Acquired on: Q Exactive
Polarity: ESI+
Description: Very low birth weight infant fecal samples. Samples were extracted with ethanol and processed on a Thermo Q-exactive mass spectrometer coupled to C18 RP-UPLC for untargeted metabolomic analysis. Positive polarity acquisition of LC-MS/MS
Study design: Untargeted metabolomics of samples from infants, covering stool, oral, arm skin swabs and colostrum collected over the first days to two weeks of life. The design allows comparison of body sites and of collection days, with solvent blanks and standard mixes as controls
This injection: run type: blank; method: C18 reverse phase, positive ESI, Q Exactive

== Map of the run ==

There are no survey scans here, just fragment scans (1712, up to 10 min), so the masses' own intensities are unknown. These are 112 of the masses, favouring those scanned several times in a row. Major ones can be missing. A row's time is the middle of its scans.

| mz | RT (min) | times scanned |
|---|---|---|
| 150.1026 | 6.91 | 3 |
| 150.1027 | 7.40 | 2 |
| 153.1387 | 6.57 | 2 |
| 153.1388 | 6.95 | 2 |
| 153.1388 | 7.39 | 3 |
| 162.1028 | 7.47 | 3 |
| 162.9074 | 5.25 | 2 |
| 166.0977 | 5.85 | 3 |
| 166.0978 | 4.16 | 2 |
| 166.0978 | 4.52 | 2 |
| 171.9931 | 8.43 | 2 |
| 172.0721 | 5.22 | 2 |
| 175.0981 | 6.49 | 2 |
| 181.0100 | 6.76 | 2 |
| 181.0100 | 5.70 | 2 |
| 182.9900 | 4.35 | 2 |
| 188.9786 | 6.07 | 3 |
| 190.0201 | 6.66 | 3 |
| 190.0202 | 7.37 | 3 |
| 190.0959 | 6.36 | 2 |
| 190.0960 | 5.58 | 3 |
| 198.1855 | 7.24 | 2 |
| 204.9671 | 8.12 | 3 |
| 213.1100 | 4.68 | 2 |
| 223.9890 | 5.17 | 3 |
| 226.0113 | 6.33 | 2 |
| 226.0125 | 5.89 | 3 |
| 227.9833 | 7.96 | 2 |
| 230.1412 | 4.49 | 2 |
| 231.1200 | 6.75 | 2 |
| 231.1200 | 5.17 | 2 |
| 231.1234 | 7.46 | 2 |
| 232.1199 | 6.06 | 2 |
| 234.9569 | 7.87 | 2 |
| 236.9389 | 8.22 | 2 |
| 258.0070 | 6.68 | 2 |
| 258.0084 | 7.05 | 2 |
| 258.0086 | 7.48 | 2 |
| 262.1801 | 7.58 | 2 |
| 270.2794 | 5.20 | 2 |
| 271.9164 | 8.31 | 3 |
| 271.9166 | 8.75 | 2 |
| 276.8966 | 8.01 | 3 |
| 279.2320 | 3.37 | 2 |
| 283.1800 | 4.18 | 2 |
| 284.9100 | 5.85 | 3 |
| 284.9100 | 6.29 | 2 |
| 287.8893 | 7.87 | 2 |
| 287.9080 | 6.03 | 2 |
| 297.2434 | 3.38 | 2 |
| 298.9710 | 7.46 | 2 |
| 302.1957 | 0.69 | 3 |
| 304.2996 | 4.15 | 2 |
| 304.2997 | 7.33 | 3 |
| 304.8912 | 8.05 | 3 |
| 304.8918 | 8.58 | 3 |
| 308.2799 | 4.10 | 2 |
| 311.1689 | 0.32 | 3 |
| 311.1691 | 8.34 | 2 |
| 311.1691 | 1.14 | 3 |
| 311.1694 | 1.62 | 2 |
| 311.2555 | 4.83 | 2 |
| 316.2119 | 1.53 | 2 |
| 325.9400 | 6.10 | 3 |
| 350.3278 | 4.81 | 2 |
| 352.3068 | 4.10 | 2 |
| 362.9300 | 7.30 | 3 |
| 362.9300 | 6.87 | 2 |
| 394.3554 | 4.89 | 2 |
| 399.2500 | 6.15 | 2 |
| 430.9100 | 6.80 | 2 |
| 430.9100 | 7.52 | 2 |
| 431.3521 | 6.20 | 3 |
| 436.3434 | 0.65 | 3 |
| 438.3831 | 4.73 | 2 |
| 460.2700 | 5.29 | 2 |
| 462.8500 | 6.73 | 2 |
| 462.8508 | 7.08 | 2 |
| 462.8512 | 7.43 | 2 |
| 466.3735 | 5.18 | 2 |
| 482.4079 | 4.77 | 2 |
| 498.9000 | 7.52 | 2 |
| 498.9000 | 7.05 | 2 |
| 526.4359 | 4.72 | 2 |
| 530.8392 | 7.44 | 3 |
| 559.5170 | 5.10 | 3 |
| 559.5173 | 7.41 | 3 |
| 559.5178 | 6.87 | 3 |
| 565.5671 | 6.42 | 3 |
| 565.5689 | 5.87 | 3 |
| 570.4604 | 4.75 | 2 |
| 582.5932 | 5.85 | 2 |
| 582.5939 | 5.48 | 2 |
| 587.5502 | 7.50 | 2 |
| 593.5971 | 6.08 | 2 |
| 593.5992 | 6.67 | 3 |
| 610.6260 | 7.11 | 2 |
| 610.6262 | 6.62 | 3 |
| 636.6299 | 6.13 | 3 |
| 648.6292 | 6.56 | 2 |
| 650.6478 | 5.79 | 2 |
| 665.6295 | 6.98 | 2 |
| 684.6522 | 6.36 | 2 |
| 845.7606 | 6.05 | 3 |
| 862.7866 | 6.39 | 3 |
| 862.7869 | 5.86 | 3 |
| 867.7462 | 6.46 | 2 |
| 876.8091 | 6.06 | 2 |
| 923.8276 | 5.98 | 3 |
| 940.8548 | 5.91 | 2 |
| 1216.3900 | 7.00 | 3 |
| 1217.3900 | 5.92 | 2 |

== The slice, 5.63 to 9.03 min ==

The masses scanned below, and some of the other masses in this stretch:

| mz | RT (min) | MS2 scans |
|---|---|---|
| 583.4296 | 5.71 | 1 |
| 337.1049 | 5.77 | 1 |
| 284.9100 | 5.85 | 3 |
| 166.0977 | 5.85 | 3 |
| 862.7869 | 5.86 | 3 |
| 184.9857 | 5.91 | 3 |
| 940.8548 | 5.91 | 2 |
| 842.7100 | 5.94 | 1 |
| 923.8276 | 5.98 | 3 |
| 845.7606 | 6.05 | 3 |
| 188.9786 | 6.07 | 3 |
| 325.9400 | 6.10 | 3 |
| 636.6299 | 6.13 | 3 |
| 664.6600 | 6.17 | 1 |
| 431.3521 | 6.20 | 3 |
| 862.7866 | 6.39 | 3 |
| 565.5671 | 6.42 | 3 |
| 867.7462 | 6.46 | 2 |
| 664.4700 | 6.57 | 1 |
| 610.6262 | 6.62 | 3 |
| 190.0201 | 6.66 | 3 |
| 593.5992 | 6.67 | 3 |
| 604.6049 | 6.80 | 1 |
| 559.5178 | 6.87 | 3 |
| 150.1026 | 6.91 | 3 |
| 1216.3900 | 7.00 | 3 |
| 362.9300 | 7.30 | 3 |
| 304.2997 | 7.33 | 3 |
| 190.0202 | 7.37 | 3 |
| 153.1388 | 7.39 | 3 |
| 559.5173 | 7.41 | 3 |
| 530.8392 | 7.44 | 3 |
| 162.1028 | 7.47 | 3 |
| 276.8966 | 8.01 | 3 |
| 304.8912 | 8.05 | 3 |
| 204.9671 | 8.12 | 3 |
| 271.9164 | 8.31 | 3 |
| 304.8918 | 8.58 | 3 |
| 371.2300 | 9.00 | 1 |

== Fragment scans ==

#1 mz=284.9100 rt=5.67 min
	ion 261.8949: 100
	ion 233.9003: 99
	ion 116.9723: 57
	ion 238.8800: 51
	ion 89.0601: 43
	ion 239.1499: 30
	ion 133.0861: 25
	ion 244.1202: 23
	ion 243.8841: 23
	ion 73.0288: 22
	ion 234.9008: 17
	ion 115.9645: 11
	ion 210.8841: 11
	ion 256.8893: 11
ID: Reads as inorganic or metal-containing ion. (p = 0.80)

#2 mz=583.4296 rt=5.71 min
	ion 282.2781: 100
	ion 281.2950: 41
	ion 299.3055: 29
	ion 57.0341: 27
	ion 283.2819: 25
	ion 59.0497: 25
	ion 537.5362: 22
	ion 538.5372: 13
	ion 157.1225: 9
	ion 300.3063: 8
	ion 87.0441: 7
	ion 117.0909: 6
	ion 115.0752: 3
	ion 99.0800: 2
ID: Fragments with one fitting formula: 87.0441 C4H7O2+, 59.0497 C3H7O+, 57.0341 C3H5O+.

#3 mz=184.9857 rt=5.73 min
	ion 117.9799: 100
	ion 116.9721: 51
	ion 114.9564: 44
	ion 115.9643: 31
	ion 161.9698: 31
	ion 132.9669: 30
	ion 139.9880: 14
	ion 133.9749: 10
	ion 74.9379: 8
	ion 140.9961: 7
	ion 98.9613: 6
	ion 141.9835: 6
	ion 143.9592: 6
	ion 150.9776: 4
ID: Reads as inorganic or metal-containing ion. (p = 0.80)

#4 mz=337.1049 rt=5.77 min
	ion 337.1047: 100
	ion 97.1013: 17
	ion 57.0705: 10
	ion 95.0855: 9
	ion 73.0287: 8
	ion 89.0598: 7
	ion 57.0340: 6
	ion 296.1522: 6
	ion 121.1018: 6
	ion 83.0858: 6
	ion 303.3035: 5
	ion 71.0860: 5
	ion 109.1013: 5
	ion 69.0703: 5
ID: Ion formula probably C18H18NaO5+. This scan alone may not settle the call. (p = 0.71)

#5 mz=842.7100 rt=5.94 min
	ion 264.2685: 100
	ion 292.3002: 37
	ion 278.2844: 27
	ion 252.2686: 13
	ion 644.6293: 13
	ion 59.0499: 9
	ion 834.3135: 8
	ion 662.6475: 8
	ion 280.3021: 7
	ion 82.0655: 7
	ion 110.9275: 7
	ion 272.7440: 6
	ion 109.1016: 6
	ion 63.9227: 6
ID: Likely the lipid HexCer 43:1;O3 (C49H95NO9, [M+H]+). (p = 0.89)

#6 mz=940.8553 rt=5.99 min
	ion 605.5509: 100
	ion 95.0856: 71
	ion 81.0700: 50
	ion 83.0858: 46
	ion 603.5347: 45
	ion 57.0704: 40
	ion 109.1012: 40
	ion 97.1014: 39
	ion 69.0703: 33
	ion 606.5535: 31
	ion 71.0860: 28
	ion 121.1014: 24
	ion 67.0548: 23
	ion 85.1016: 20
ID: Fragments with one fitting formula: 109.1012 C8H13+, 95.0856 C7H11+, 83.0858 C6H11+, 81.0700 C6H9+, 57.0704 C4H9+.

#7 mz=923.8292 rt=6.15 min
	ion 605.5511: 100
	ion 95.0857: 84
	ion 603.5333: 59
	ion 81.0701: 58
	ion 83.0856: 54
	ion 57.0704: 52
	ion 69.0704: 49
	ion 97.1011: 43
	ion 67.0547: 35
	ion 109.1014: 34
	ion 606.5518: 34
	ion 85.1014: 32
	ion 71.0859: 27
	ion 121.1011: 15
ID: Fragments with one fitting formula: 95.0857 C7H11+, 83.0856 C6H11+, 81.0701 C6H9+, 69.0704 C5H9+, 57.0704 C4H9+.

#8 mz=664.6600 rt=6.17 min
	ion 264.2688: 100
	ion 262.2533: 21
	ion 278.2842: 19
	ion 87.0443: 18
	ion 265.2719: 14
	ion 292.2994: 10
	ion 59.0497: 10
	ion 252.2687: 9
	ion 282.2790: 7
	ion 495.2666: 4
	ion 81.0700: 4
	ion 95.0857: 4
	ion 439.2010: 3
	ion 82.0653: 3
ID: Peaks explained: 264.2688 C18H34N+, 262.2533 C18H32N+. Cer 18:1;O2/25:0, C43H85NO3, [M+H]+; ceramide by its class-specific fragments.

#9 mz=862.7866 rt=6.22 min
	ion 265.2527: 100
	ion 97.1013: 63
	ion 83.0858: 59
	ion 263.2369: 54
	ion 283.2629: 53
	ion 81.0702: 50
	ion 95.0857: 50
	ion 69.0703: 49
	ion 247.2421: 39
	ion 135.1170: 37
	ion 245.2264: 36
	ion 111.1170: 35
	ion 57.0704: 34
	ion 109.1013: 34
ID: Ion formula probably C54H104NO6+.

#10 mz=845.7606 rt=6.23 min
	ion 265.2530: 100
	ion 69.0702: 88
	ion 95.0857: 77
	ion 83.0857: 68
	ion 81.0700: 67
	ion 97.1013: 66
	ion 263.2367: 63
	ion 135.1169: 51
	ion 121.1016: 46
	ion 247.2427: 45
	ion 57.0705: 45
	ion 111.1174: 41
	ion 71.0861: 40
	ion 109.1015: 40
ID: Ion formula probably C54H101O6+. This ion alone may not settle the call. (p = 0.73)

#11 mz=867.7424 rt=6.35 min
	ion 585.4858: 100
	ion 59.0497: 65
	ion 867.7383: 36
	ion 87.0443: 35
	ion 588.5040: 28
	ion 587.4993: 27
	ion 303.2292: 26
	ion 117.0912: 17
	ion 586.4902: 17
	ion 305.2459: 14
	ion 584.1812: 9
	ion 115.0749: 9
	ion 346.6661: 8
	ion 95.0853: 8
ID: C56H99O6+; most likely C56H98O6 as [M+H]+. No structure assigned. (p = 0.80) Likely class: Glycerolipids.

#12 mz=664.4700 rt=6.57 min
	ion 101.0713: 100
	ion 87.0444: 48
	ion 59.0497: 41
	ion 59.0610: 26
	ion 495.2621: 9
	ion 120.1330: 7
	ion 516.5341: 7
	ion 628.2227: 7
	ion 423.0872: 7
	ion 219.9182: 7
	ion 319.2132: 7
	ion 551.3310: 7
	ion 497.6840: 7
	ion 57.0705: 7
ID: Fragments with one fitting formula: 101.0713 C4H9N2O+, 87.0444 C4H7O2+, 59.0610 C2H7N2+, 59.0497 C3H7O+, 57.0705 C4H9+.

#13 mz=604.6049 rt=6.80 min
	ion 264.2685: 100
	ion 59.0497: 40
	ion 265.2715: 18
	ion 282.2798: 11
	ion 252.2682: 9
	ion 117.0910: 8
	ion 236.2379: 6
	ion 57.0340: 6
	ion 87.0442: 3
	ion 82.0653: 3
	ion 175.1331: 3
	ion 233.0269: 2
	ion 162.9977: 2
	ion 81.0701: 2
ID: The fragments point to ceramide: Cer 18:1;O2/22:0, C40H79NO3, [M+H-H2O]+.

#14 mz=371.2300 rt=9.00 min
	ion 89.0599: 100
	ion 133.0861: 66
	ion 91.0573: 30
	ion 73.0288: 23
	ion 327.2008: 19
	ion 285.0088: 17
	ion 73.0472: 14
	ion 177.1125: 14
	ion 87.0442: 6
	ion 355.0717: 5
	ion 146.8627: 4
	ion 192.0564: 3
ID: Likely Octaethylene glycol, OCCOCCOCCOCCOCCOCCOCCOCCO or a close isomer (C16H34O9, [M+H]+). (p = 0.87). Likely class: Organooxygen compounds.
Possible structures for C16H34O9 [M+H]+ (probability):
  Octaethylene glycol, OCCOCCOCCOCCOCCOCCOCCOCCO 0.44
  other 0.56

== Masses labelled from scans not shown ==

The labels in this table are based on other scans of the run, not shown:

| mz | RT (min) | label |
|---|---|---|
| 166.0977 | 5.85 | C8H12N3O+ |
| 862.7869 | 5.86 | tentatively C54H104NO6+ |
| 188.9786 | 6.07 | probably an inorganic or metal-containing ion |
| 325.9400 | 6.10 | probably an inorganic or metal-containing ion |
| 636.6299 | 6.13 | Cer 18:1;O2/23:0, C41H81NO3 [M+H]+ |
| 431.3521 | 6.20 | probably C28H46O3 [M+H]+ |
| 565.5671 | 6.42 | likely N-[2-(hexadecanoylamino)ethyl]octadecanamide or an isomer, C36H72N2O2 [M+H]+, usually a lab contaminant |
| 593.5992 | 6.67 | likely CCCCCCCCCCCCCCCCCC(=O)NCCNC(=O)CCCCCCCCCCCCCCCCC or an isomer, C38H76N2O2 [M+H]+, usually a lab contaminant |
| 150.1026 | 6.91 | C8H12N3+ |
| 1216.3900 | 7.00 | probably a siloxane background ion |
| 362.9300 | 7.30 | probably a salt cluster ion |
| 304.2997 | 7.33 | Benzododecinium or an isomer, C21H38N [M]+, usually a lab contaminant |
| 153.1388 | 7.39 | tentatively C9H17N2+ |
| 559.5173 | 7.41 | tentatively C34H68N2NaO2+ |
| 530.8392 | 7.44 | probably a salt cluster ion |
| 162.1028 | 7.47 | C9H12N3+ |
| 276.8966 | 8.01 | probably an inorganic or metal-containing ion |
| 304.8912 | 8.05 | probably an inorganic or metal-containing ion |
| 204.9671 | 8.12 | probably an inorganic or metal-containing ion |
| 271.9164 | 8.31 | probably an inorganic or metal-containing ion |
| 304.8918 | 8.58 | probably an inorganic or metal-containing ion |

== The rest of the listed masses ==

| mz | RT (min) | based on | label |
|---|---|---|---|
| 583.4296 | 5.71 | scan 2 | no label |
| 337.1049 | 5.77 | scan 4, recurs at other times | tentatively C18H18NaO5+ (perhaps background, or a peak's tail) |
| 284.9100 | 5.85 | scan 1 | probably an inorganic or metal-containing ion |
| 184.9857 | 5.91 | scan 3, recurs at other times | probably an inorganic or metal-containing ion (perhaps background, or a peak's tail) |
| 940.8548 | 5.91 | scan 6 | no label |
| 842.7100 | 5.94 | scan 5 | likely HexCer 43:1;O3, C49H95NO9 [M+H]+ |
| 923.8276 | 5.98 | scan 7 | no label |
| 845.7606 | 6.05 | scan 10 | tentatively C54H101O6+ |
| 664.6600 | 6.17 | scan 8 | Cer 18:1;O2/25:0, C43H85NO3 [M+H]+ |
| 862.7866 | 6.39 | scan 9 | tentatively C54H104NO6+ |
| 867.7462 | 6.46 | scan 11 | probably C56H98O6 [M+H]+ |
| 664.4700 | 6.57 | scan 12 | no label |
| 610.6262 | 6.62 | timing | probably [M+NH4]+ of the molecule that gives 593.5992 (C38H76N2O2), usually a lab contaminant |
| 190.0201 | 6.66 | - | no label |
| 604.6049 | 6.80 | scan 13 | Cer 18:1;O2/22:0, C40H79NO3 [M+H-H2O]+ |
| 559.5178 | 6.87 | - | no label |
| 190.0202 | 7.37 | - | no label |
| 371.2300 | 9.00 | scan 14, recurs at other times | likely Octaethylene glycol or an isomer, C16H34O9 [M+H]+, usually a lab contaminant (perhaps background, or a peak's tail) |

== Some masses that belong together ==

- At 6.67 min, 2 masses probably come from one molecule, likely CCCCCCCCCCCCCCCCCC(=O)NCCNC(=O)CCCCCCCCCCCCCCCCC or an isomer (C38H76N2O2), usually a lab contaminant: 593.5992 [M+H]+ and 610.6262 [M+NH4]+.